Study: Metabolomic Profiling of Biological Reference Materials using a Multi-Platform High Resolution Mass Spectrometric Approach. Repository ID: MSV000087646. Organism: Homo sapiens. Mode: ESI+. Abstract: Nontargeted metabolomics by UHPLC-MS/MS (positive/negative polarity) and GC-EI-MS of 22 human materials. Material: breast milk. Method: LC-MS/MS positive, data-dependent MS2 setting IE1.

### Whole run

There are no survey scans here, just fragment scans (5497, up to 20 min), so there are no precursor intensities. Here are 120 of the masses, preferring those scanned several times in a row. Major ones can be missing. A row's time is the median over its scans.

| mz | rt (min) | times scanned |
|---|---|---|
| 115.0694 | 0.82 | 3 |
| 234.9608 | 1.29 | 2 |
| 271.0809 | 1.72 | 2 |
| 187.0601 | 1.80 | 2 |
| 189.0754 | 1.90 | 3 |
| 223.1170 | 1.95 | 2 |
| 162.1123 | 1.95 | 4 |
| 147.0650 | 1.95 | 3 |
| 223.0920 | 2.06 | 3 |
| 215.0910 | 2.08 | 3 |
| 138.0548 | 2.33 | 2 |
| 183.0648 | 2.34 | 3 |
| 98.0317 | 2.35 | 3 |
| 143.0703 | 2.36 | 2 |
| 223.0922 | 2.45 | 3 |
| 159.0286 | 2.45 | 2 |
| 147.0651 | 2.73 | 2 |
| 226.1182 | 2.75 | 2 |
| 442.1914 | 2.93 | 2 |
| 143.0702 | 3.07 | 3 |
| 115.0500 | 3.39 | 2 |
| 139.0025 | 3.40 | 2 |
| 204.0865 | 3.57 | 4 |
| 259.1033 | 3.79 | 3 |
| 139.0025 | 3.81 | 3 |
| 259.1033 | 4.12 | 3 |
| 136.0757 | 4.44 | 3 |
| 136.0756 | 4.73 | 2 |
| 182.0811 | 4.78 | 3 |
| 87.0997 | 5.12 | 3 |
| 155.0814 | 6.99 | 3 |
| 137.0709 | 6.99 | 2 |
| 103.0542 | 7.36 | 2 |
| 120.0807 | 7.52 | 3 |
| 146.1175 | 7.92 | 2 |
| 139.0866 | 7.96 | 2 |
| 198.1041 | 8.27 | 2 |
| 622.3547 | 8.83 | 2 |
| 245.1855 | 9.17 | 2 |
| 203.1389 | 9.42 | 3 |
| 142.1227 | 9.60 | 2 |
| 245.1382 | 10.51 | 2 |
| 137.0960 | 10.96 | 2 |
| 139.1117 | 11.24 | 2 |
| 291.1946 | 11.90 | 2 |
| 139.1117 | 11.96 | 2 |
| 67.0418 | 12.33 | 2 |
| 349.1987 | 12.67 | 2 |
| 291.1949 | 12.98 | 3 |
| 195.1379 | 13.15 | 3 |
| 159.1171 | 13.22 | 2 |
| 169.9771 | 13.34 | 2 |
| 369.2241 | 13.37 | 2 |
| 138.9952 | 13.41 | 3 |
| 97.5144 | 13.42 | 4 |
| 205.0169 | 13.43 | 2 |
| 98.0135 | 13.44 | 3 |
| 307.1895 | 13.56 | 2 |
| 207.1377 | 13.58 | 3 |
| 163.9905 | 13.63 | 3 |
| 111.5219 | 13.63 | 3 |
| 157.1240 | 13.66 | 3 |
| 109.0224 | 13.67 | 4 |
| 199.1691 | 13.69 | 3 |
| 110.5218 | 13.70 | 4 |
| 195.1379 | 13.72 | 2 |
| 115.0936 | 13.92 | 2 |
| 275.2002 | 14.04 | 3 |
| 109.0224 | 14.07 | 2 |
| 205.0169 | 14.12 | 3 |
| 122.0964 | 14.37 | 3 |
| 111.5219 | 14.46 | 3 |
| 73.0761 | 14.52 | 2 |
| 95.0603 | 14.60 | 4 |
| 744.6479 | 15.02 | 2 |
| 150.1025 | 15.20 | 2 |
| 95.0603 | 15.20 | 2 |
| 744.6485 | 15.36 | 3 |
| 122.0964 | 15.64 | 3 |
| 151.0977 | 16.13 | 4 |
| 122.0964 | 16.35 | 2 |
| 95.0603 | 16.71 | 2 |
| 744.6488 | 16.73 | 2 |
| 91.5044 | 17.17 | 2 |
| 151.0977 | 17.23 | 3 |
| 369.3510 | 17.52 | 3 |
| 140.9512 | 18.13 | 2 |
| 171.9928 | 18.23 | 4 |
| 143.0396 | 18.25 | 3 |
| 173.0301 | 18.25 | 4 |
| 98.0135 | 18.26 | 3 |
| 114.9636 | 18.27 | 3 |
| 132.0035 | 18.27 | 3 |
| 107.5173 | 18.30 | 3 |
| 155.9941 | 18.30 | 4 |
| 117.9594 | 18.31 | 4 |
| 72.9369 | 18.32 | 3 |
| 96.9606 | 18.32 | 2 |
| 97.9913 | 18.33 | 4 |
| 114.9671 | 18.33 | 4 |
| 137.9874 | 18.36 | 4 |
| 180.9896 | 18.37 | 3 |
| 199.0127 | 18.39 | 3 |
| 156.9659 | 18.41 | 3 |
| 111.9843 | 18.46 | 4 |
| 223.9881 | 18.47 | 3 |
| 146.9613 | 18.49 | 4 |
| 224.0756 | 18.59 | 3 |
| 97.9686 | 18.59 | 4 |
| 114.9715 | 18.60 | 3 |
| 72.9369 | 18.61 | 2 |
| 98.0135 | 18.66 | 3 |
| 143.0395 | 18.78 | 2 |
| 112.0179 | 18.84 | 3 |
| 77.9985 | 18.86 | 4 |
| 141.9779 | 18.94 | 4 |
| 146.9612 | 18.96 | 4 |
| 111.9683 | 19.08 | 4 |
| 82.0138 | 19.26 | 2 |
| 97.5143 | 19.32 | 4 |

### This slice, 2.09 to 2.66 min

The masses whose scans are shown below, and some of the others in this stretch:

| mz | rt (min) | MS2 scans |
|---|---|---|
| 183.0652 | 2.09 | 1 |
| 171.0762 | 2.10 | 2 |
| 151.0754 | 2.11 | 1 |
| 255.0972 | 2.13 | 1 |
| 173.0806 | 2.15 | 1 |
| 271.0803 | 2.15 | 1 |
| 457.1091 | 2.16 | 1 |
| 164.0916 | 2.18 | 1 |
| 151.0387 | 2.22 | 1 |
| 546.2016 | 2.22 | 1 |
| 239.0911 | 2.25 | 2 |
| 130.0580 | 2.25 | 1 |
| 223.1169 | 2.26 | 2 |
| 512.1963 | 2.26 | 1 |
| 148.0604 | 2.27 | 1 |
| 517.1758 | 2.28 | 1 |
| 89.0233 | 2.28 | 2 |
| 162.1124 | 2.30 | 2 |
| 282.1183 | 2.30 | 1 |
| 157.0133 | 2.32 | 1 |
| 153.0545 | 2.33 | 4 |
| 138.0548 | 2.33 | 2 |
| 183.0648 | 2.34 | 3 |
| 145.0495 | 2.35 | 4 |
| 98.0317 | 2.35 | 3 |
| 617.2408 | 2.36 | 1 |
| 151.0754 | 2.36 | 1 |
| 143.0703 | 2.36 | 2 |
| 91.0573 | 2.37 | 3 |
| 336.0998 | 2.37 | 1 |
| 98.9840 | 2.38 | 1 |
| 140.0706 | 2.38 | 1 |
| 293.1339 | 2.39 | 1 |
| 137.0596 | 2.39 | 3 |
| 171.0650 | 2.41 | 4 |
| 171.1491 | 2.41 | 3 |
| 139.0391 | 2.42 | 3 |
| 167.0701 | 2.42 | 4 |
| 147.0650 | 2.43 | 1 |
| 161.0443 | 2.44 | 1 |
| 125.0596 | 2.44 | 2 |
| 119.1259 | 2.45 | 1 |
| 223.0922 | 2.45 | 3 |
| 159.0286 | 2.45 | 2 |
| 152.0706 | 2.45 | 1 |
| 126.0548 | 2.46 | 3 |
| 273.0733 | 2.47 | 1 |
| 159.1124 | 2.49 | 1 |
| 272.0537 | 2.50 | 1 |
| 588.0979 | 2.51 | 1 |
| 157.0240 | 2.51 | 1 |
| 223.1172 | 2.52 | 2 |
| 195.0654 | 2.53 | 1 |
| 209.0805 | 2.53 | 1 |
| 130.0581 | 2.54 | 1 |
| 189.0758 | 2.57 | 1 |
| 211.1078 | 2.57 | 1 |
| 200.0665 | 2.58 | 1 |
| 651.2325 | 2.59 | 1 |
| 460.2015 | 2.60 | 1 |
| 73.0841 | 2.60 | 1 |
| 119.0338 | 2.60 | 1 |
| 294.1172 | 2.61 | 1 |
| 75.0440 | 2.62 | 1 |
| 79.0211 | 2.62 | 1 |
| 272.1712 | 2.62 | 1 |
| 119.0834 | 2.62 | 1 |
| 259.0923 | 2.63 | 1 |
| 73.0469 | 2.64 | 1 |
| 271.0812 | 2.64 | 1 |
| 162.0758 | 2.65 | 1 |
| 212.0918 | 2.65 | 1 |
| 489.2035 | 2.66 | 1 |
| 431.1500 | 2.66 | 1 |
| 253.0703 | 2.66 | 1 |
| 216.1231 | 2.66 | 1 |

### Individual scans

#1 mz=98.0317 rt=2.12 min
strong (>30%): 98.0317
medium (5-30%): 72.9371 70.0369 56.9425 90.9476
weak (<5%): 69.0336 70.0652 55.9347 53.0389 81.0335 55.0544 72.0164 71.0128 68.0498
Precursor loses CO to 70.0369. Formula: undetermined. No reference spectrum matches.

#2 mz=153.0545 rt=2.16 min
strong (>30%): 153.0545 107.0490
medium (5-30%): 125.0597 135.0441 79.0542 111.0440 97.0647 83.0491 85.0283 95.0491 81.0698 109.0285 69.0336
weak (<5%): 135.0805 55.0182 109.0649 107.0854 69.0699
Composition C8H9O3+; not identified further. Estimated probability 1.00.
Peaks: 153.0545: C8H9O3+ (precursor) | 135.0441: C8H7O2+ (H2O lost) | 125.0597: C7H9O2+ (CO lost) | 111.0440: C6H7O2+ (C2H2O lost) | 109.0649: C7H9O+ (CO2 lost) | 109.0285: C6H5O2+ (C2H4O lost) | 107.0490: C7H7O+ (CH2O2 lost) | 97.0647: C6H9O+ (C2O2 lost) | 95.0491: C6H7O+ (C2H2O2 lost) | 85.0283: C4H5O2+ (C4H4O lost) | 83.0491: C5H7O+ (C3H2O2 lost) | 81.0698: C6H9+ (C2O3 lost) | 79.0542: C6H7+ (C2H2O3 lost) | 69.0699: C5H9+ (C3O3 lost) | 69.0336: C4H5O+ (C4H4O2 lost) | 55.0182: C3H3O+ (C5H6O2 lost)

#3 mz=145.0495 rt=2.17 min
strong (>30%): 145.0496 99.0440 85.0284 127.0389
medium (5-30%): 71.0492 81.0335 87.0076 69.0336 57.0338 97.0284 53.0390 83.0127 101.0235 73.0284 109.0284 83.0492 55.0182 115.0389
Level 3: related to the [M+H-H2O]+ ion of Monomethyl glutaric acid, COC(=O)CCCC(=O)O, with +O (+15.9949 Da). That gives C6H9O4+. Reads as an extra oxygen (hydroxylated or oxidized form). The link is tentative.
Peaks: 145.0496: C6H9O4+ (precursor) | 127.0389: C6H7O3+ (H2O lost) | 115.0389: C5H7O3+ (CH2O lost) | 101.0235: C4H5O3+ (C2H4O lost) | 99.0440: C5H7O2+ (CH2O2 lost) | 97.0284: C5H5O2+ (CH4O2 lost) | 85.0284: C4H5O2+ (C2H4O2 lost) | 83.0492: C5H7O+ (CH2O3 lost) | 81.0335: C5H5O+ (CH2O2 + H2O lost) | 73.0284: C3H5O2+ (C3H4O2 lost) | 71.0492: C4H7O+ (C2H2O3 lost) | 69.0336: C4H5O+ (C2H4O3 lost) | 57.0338: C3H5O+ (C3H4O3 lost) | 55.0182: C3H3O+ (C3H6O3 lost) | 53.0390: C4H5+ (C2H4O4 lost)

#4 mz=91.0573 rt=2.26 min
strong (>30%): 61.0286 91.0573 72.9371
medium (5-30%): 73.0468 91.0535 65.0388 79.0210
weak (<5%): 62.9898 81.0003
Precursor loses H2O to 73.0468. Formula: undetermined. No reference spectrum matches.

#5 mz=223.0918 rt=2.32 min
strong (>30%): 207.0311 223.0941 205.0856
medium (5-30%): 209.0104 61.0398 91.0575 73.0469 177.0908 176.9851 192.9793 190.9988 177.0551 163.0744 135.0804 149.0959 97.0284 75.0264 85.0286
Ion formula probably C7H15N2O6+. The call may need more than this one scan.

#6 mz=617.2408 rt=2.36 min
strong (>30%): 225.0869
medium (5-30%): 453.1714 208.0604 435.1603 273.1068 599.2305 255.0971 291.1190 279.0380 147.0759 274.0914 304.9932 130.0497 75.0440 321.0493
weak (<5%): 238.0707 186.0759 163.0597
C23H41N2O17+; most likely C23H40N2O17 as [M+H]+. No structure assigned. Estimated probability 0.75.
Peaks: 599.2305: C23H39N2O16+ (H2O lost) | 453.1714: C17H29N2O12+ (C6H12O5 lost) | 435.1603: C17H27N2O11+ (C6H14O6 lost) | 321.0493: C17H9N2O5+ | 291.1190: C11H19N2O7+ | 274.0914: C11H16NO7+ | 255.0971: C11H15N2O5+ | 238.0707: C11H12NO5+ | 225.0869: C10H13N2O4+ | 208.0604: C10H10NO4+ | 186.0759: C8H12NO4+ | 163.0597: C6H11O5+ | 147.0759: C5H11N2O3+ | 130.0497: C5H8NO3+ | 75.0440: C3H7O2+

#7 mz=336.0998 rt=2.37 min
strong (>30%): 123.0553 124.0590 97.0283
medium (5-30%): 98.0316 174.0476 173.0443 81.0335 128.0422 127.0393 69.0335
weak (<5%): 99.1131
Precursor loses C6H10O5 to 174.0476. Low-mass fragments fit 127.0393 C6H7O3+, 123.0553 C6H7N2O+, 97.0283 C5H5O2+, 81.0335 C5H5O+, 69.0335 C4H5O+. Formula: undetermined. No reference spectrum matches.

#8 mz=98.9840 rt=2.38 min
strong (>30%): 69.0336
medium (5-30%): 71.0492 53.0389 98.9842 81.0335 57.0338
Formula: undetermined. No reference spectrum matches.

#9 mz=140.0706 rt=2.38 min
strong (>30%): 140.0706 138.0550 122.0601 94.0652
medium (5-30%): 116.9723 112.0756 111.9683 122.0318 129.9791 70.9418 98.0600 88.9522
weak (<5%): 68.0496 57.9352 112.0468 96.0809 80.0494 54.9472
Composition C7H10NO2+; not identified further.

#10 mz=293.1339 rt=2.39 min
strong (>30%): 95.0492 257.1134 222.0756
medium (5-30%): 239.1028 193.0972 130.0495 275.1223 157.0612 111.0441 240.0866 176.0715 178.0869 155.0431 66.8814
C11H21N2O7+; most likely C11H20N2O7 as [M+H]+. No structure assigned. Estimated probability 0.96.
Peaks: 257.1134: C11H17N2O5+ (2 H2O lost) | 240.0866: C11H14NO5+ (2 H2O + NH3 lost) | 239.1028: C11H15N2O4+ (3 H2O lost) | 222.0756: C11H12NO4+ | 193.0972: C10H13N2O2+ | 178.0869: C10H12NO2+ | 176.0715: C10H10NO2+ | 157.0612: C6H9N2O3+ (C5H12O4 lost) | 130.0495: C5H8NO3+ (C6H13NO4 lost) | 111.0441: C6H7O2+ (C5H14N2O5 lost) | 95.0492: C6H7O+ (C5H14N2O6 lost)

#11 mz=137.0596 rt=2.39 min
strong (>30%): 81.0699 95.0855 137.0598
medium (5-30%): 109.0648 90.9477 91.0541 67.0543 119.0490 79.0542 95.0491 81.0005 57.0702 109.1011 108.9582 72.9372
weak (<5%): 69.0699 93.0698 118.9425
Composition C8H9O2+; not identified further. Estimated probability 1.00.
Peaks: 137.0598: C8H9O2+ (precursor) | 119.0490: C8H7O+ (H2O lost) | 109.0648: C7H9O+ (CO lost) | 95.0491: C6H7O+ (C2H2O lost) | 91.0541: C7H7+ (CH2O2 lost) | 81.0699: C6H9+ (C2O2 lost) | 79.0542: C6H7+ (C2H2O2 lost) | 67.0543: C5H7+ (C3H2O2 lost)

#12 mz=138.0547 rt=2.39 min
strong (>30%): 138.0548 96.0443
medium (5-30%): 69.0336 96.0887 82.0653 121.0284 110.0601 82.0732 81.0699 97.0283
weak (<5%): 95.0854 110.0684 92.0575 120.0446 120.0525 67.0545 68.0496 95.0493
Composition C7H8NO2+; not identified further. Estimated probability 1.00.
Peaks: 138.0548: C7H8NO2+ (precursor) | 121.0284: C7H5O2+ (NH3 lost) | 110.0601: C6H8NO+ (CO lost) | 97.0283: C5H5O2+ (C2H3N lost) | 96.0443: C5H6NO+ (C2H2O lost) | 82.0653: C5H8N+ (C2O2 lost) | 69.0336: C4H5O+ (C3H3NO lost)

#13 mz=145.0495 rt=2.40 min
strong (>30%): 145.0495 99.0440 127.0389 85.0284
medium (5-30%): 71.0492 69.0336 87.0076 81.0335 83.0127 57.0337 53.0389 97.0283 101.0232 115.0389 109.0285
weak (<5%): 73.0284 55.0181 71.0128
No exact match. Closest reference: Monomethyl glutaric acid, COC(=O)CCCC(=O)O ([M+H-H2O]+ 129.0546), shifted by +15.9949 (+O). That gives C6H9O4+. Suggests an extra oxygen (hydroxylated or oxidized form). The link is tentative.
Peaks: 145.0495: C6H9O4+ (precursor) | 127.0389: C6H7O3+ (H2O lost) | 115.0389: C5H7O3+ (CH2O lost) | 101.0232: C4H5O3+ (C2H4O lost) | 99.0440: C5H7O2+ (CH2O2 lost) | 97.0283: C5H5O2+ (CH4O2 lost) | 85.0284: C4H5O2+ (C2H4O2 lost) | 81.0335: C5H5O+ (CH2O2 + H2O lost) | 73.0284: C3H5O2+ (C3H4O2 lost) | 71.0492: C4H7O+ (C2H2O3 lost) | 71.0128: C3H3O2+ (C3H6O2 lost) | 69.0336: C4H5O+ (C2H4O3 lost) | 57.0337: C3H5O+ (C3H4O3 lost) | 55.0181: C3H3O+ (C3H6O3 lost) | 53.0389: C4H5+ (C2H4O4 lost)

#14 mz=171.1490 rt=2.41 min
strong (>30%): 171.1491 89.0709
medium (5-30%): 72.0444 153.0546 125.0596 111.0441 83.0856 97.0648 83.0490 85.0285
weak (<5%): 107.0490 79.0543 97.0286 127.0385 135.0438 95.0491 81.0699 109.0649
C9H19N2O+; most likely C9H18N2O as [M+H]+. No structure assigned. Estimated probability 0.91.
Peaks: 171.1491: C9H19N2O+ (precursor) | 97.0648: C6H9O+ (C3H10N2 lost) | 89.0709: C3H9N2O+ (C6H10 lost) | 83.0856: C6H11+ (C3H8N2O lost) | 83.0490: C5H7O+ (C4H12N2 lost) | 79.0543: C6H7+ | 72.0444: C3H6NO+ (C6H13N lost)

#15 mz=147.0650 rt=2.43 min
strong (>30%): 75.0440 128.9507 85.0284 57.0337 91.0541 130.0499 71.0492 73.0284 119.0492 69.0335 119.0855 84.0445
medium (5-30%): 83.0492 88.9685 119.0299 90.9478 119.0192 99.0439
Composition C6H11O4+; not identified further. A better scan would help confirm this.

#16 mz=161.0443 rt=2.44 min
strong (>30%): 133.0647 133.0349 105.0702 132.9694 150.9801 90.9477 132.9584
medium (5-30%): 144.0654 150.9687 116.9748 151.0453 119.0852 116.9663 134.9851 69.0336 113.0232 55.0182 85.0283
Ion formula probably C6H9O5+. Much of the strong signal is not assigned to this ion.

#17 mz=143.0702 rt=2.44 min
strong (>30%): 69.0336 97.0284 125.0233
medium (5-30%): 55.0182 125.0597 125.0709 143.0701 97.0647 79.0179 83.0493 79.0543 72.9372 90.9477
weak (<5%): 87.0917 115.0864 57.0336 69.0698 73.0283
Composition C7H11O3+; not identified further. Estimated probability 0.99.
Peaks: 143.0701: C7H11O3+ (precursor) | 125.0597: C7H9O2+ (H2O lost) | 97.0647: C6H9O+ (CH2O2 lost) | 97.0284: C5H5O2+ (C2H6O lost) | 83.0493: C5H7O+ (C2H4O2 lost) | 79.0543: C6H7+ (CH2O2 + H2O lost) | 79.0179: C5H3O+ | 69.0336: C4H5O+ (C3H6O2 lost) | 55.0182: C3H3O+ (C4H8O2 lost)

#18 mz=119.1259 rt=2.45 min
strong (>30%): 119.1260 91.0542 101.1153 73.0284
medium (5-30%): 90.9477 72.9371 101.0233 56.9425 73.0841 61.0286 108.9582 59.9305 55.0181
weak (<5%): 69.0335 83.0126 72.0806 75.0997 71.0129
Ion formula probably C6H16NO+. The selected precursor is its M+1 isotope peak.

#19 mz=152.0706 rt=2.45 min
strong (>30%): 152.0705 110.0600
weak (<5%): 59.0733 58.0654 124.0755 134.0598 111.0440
Composition C8H10NO2+; not identified further. Estimated probability 1.00.
Peaks: 152.0705: C8H10NO2+ (precursor) | 110.0600: C6H8NO+ (C2H2O lost)

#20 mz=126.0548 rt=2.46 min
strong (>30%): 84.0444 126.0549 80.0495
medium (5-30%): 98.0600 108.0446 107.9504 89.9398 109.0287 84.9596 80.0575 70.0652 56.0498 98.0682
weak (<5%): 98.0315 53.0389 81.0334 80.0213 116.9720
Composition C6H8NO2+; not identified further. Estimated probability 0.95.
Peaks: 126.0549: C6H8NO2+ (precursor) | 109.0287: C6H5O2+ (NH3 lost) | 108.0446: C6H6NO+ (H2O lost) | 98.0600: C5H8NO+ (CO lost) | 84.0444: C4H6NO+ (C2H2O lost) | 80.0495: C5H6N+ (CH2O2 lost) | 70.0652: C4H8N+ (C2O2 lost) | 56.0498: C3H6N+ (C3H2O2 lost)

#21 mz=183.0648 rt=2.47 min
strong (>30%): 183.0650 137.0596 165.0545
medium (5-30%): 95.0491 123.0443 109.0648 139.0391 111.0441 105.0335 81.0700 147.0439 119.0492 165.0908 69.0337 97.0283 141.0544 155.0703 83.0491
Composition C9H11O4+; not identified further. Estimated probability 1.00.
Peaks: 183.0650: C9H11O4+ (precursor) | 165.0545: C9H9O3+ (H2O lost) | 155.0703: C8H11O3+ (CO lost) | 147.0439: C9H7O2+ (2 H2O lost) | 141.0544: C7H9O3+ (C2H2O lost) | 139.0391: C7H7O3+ (C2H4O lost) | 137.0596: C8H9O2+ (CH2O2 lost) | 123.0443: C7H7O2+ (C2H4O2 lost) | 119.0492: C8H7O+ (CH2O2 + H2O lost) | 111.0441: C6H7O2+ (C3H4O2 lost) | 109.0648: C7H9O+ (C2H2O3 lost) | 105.0335: C7H5O+ (C2H6O3 lost) | 97.0283: C5H5O2+ (C4H6O2 lost) | 95.0491: C6H7O+ (C3H4O3 lost) | 83.0491: C5H7O+ (C4H4O3 lost) | 81.0700: C6H9+ (C3H2O4 lost) | 69.0337: C4H5O+ (C5H6O3 lost)

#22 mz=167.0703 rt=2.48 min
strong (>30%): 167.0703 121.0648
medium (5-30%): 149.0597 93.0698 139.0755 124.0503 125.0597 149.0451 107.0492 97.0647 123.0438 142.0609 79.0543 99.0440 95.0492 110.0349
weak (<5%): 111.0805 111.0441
Composition C9H11O3+; not identified further. Estimated probability 1.00.
Peaks: 167.0703: C9H11O3+ (precursor) | 149.0597: C9H9O2+ (H2O lost) | 139.0755: C8H11O2+ (CO lost) | 125.0597: C7H9O2+ (C2H2O lost) | 123.0438: C7H7O2+ (C2H4O lost) | 121.0648: C8H9O+ (CH2O2 lost) | 111.0805: C7H11O+ (C2O2 lost) | 111.0441: C6H7O2+ (C3H4O lost) | 107.0492: C7H7O+ (C2H4O2 lost) | 99.0440: C5H7O2+ (C4H4O lost) | 97.0647: C6H9O+ (C3H2O2 lost) | 95.0492: C6H7O+ (C3H4O2 lost) | 93.0698: C7H9+ (C2H2O3 lost) | 79.0543: C6H7+ (C3H4O3 lost)

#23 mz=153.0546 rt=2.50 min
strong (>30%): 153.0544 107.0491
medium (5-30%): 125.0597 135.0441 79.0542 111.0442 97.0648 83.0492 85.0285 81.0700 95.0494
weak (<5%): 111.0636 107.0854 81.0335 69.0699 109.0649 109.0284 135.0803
Composition C8H9O3+; not identified further. Estimated probability 1.00.
Peaks: 153.0544: C8H9O3+ (precursor) | 135.0441: C8H7O2+ (H2O lost) | 125.0597: C7H9O2+ (CO lost) | 111.0442: C6H7O2+ (C2H2O lost) | 109.0649: C7H9O+ (CO2 lost) | 109.0284: C6H5O2+ (C2H4O lost) | 107.0491: C7H7O+ (CH2O2 lost) | 97.0648: C6H9O+ (C2O2 lost) | 95.0494: C6H7O+ (C2H2O2 lost) | 85.0285: C4H5O2+ (C4H4O lost) | 83.0492: C5H7O+ (C3H2O2 lost) | 81.0700: C6H9+ (C2O3 lost) | 81.0335: C5H5O+ (C3H4O2 lost) | 79.0542: C6H7+ (C2H2O3 lost) | 69.0699: C5H9+ (C3O3 lost)

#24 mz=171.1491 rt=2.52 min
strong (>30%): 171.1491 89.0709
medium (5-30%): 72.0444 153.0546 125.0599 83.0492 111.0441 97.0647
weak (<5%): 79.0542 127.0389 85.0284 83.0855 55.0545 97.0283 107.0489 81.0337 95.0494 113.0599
C9H19N2O+; most likely C9H18N2O as [M+H]+. No structure assigned. Estimated probability 0.98.
Possible structures for C9H18N2O [M+H]+ (probability): 3-Cyclohexyl-1,1-dimethylurea, CN(C)C(=O)NC1CCCCC1 (0.10) | none of these (0.90)
Peaks: 171.1491: C9H19N2O+ (precursor) | 97.0647: C6H9O+ (C3H10N2 lost) | 89.0709: C3H9N2O+ (C6H10 lost) | 83.0855: C6H11+ (C3H8N2O lost) | 83.0492: C5H7O+ (C4H12N2 lost) | 81.0337: C5H5O+ | 79.0542: C6H7+ | 72.0444: C3H6NO+ (C6H13N lost) | 55.0545: C4H7+ (C5H12N2O lost)

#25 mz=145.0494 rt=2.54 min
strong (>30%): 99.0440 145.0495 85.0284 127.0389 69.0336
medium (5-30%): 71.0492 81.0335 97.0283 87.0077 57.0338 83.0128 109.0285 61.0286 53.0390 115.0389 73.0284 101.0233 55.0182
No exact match. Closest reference: Monomethyl glutaric acid, COC(=O)CCCC(=O)O ([M+H-H2O]+ 129.0546), shifted by +15.9949 (+O). That gives C6H9O4+. Suggests an extra oxygen (hydroxylated or oxidized form). The formula is firmer than the structure.
Peaks: 145.0495: C6H9O4+ (precursor) | 127.0389: C6H7O3+ (H2O lost) | 115.0389: C5H7O3+ (CH2O lost) | 101.0233: C4H5O3+ (C2H4O lost) | 99.0440: C5H7O2+ (CH2O2 lost) | 97.0283: C5H5O2+ (CH4O2 lost) | 85.0284: C4H5O2+ (C2H4O2 lost) | 81.0335: C5H5O+ (CH2O2 + H2O lost) | 73.0284: C3H5O2+ (C3H4O2 lost) | 71.0492: C4H7O+ (C2H2O3 lost) | 69.0336: C4H5O+ (C2H4O3 lost) | 61.0286: C2H5O2+ (C4H4O2 lost) | 57.0338: C3H5O+ (C3H4O3 lost) | 55.0182: C3H3O+ (C3H6O3 lost) | 53.0390: C4H5+ (C2H4O4 lost)

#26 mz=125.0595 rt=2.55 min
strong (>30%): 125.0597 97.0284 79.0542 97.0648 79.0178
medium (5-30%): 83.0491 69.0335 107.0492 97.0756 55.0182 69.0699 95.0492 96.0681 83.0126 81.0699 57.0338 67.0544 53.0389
Composition C7H9O2+; not identified further. Estimated probability 1.00.
Peaks: 125.0597: C7H9O2+ (precursor) | 107.0492: C7H7O+ (H2O lost) | 97.0648: C6H9O+ (CO lost) | 97.0284: C5H5O2+ (C2H4 lost) | 95.0492: C6H7O+ (CH2O lost) | 83.0491: C5H7O+ (C2H2O lost) | 83.0126: C4H3O2+ (C3H6 lost) | 81.0699: C6H9+ (CO2 lost) | 79.0542: C6H7+ (CH2O2 lost) | 79.0178: C5H3O+ (C2H6O lost) | 69.0699: C5H9+ (C2O2 lost) | 69.0335: C4H5O+ (C3H4O lost) | 67.0544: C5H7+ (C2H2O2 lost) | 57.0338: C3H5O+ (C4H4O lost) | 55.0182: C3H3O+ (C4H6O lost) | 53.0389: C4H5+ (C3H4O2 lost)

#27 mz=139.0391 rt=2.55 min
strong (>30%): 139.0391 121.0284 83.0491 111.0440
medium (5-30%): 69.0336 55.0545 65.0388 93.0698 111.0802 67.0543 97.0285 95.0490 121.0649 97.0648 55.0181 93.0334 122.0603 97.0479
Composition C7H7O3+; not identified further. Estimated probability 1.00.
Peaks: 139.0391: C7H7O3+ (precursor) | 121.0284: C7H5O2+ (H2O lost) | 111.0440: C6H7O2+ (CO lost) | 97.0285: C5H5O2+ (C2H2O lost) | 95.0490: C6H7O+ (CO2 lost) | 93.0334: C6H5O+ (CH2O2 lost) | 83.0491: C5H7O+ (C2O2 lost) | 69.0336: C4H5O+ (C3H2O2 lost) | 67.0543: C5H7+ (C2O3 lost) | 65.0388: C5H5+ (C2H2O3 lost) | 55.0545: C4H7+ (C3O3 lost) | 55.0181: C3H3O+ (C4H4O2 lost)

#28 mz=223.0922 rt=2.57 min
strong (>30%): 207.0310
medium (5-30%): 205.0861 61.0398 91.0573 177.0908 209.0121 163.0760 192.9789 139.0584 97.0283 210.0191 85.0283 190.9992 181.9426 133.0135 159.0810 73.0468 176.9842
Ion formula probably C7H15N2O6+. Another ion of the same compound would help confirm this.

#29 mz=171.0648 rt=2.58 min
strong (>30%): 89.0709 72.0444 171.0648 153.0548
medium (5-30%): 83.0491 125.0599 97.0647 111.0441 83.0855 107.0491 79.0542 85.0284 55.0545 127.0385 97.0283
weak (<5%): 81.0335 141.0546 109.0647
Composition C8H11O4+; not identified further.

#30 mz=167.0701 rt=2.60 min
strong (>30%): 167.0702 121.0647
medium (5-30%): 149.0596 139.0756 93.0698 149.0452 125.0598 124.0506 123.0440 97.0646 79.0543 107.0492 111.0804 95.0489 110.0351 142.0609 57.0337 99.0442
Composition C9H11O3+; not identified further. Estimated probability 1.00.
Peaks: 167.0702: C9H11O3+ (precursor) | 149.0596: C9H9O2+ (H2O lost) | 139.0756: C8H11O2+ (CO lost) | 125.0598: C7H9O2+ (C2H2O lost) | 123.0440: C7H7O2+ (C2H4O lost) | 121.0647: C8H9O+ (CH2O2 lost) | 111.0804: C7H11O+ (C2O2 lost) | 107.0492: C7H7O+ (C2H4O2 lost) | 99.0442: C5H7O2+ (C4H4O lost) | 97.0646: C6H9O+ (C3H2O2 lost) | 95.0489: C6H7O+ (C3H4O2 lost) | 93.0698: C7H9+ (C2H2O3 lost) | 79.0543: C6H7+ (C3H4O3 lost) | 57.0337: C3H5O+ (C6H6O2 lost)

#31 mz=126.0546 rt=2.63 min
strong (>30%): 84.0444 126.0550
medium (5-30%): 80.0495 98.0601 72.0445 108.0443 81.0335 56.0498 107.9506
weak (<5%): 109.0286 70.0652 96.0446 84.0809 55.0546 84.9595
Composition C6H8NO2+; not identified further. Possibly formed in the source. Estimated probability 1.00.
Peaks: 126.0550: C6H8NO2+ (precursor) | 109.0286: C6H5O2+ (NH3 lost) | 108.0443: C6H6NO+ (H2O lost) | 98.0601: C5H8NO+ (CO lost) | 96.0446: C5H6NO+ (CH2O lost) | 84.0444: C4H6NO+ (C2H2O lost) | 81.0335: C5H5O+ (CH3NO lost) | 80.0495: C5H6N+ (CH2O2 lost) | 72.0445: C3H6NO+ (C3H2O lost) | 70.0652: C4H8N+ (C2O2 lost) | 56.0498: C3H6N+ (C3H2O2 lost)

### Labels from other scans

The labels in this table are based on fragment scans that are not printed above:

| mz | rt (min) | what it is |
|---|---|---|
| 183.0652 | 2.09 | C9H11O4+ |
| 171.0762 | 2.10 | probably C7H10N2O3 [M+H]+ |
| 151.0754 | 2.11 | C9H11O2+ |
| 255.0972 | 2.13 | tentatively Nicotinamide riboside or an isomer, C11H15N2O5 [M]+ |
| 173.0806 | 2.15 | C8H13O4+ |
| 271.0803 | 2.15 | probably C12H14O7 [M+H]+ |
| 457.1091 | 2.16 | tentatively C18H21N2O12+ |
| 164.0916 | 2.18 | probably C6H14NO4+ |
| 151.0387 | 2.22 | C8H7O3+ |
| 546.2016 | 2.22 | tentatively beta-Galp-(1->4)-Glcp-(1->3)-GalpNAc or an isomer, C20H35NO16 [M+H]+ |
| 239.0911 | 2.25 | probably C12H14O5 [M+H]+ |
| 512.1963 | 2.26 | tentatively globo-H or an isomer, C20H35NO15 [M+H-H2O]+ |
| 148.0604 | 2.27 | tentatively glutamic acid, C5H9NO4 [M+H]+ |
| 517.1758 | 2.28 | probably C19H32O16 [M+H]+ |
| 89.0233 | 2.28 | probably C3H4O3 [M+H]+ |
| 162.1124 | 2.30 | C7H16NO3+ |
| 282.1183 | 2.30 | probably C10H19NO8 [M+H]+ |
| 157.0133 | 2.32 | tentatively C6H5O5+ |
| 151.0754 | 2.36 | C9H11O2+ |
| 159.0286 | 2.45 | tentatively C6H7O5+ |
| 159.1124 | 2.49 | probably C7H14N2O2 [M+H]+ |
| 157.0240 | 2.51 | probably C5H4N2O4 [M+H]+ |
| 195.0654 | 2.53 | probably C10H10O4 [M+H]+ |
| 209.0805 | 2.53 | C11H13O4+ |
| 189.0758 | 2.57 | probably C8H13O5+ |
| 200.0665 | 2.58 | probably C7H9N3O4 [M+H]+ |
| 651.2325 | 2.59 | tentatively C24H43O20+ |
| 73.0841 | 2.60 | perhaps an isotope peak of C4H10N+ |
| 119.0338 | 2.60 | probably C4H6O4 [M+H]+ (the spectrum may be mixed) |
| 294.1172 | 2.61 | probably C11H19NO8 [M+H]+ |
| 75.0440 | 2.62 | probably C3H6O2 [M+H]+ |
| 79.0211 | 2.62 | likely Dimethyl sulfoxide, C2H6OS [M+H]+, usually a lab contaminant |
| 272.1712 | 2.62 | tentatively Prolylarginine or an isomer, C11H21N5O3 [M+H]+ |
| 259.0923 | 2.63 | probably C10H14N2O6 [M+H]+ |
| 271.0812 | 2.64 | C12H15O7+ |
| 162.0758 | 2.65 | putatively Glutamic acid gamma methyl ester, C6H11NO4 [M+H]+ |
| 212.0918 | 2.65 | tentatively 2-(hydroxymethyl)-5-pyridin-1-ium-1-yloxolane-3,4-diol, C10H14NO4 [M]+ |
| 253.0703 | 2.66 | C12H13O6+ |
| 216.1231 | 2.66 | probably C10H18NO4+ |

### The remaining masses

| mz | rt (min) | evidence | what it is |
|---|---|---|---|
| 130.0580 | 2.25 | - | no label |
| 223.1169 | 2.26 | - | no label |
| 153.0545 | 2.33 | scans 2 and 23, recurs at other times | C8H9O3+ (perhaps background, or a peak's tail) |
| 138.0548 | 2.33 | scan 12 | C7H8NO2+ |
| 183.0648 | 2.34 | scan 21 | C9H11O4+ |
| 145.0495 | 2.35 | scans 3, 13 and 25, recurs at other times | C6H9O4+ (perhaps background, or a peak's tail) |
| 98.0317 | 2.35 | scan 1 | no label |
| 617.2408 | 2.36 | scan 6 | probably C23H40N2O17 [M+H]+ |
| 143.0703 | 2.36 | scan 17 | C7H11O3+ |
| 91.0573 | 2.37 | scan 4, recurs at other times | no label (perhaps background, or a peak's tail) |
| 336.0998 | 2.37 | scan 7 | no label |
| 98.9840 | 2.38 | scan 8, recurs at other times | no label (perhaps background, or a peak's tail) |
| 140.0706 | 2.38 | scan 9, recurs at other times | probably C7H10NO2+ (perhaps background, or a peak's tail) |
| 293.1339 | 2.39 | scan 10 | probably C11H20N2O7 [M+H]+ |
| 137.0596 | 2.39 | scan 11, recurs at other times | C8H9O2+ (perhaps background, or a peak's tail) |
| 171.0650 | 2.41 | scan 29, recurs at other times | probably C8H11O4+ (perhaps background, or a peak's tail) |
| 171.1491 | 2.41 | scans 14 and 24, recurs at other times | probably C9H18N2O [M+H]+ (perhaps background, or a peak's tail) |
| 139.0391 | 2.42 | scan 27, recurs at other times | C7H7O3+ (perhaps background, or a peak's tail) |
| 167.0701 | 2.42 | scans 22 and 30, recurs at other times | C9H11O3+ (perhaps background, or a peak's tail) |
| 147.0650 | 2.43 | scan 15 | probably C6H11O4+ |
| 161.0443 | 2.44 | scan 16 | tentatively C6H9O5+ (the spectrum may be mixed) |
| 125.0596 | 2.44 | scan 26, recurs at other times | C7H9O2+ (perhaps background, or a peak's tail) |
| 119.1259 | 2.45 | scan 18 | perhaps an isotope peak of C6H16NO+ |
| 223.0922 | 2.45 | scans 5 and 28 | tentatively C7H15N2O6+ |
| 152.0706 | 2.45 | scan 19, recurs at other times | C8H10NO2+ (perhaps background, or a peak's tail) |
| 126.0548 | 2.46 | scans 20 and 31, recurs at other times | C6H8NO2+ (perhaps background, or a peak's tail) |
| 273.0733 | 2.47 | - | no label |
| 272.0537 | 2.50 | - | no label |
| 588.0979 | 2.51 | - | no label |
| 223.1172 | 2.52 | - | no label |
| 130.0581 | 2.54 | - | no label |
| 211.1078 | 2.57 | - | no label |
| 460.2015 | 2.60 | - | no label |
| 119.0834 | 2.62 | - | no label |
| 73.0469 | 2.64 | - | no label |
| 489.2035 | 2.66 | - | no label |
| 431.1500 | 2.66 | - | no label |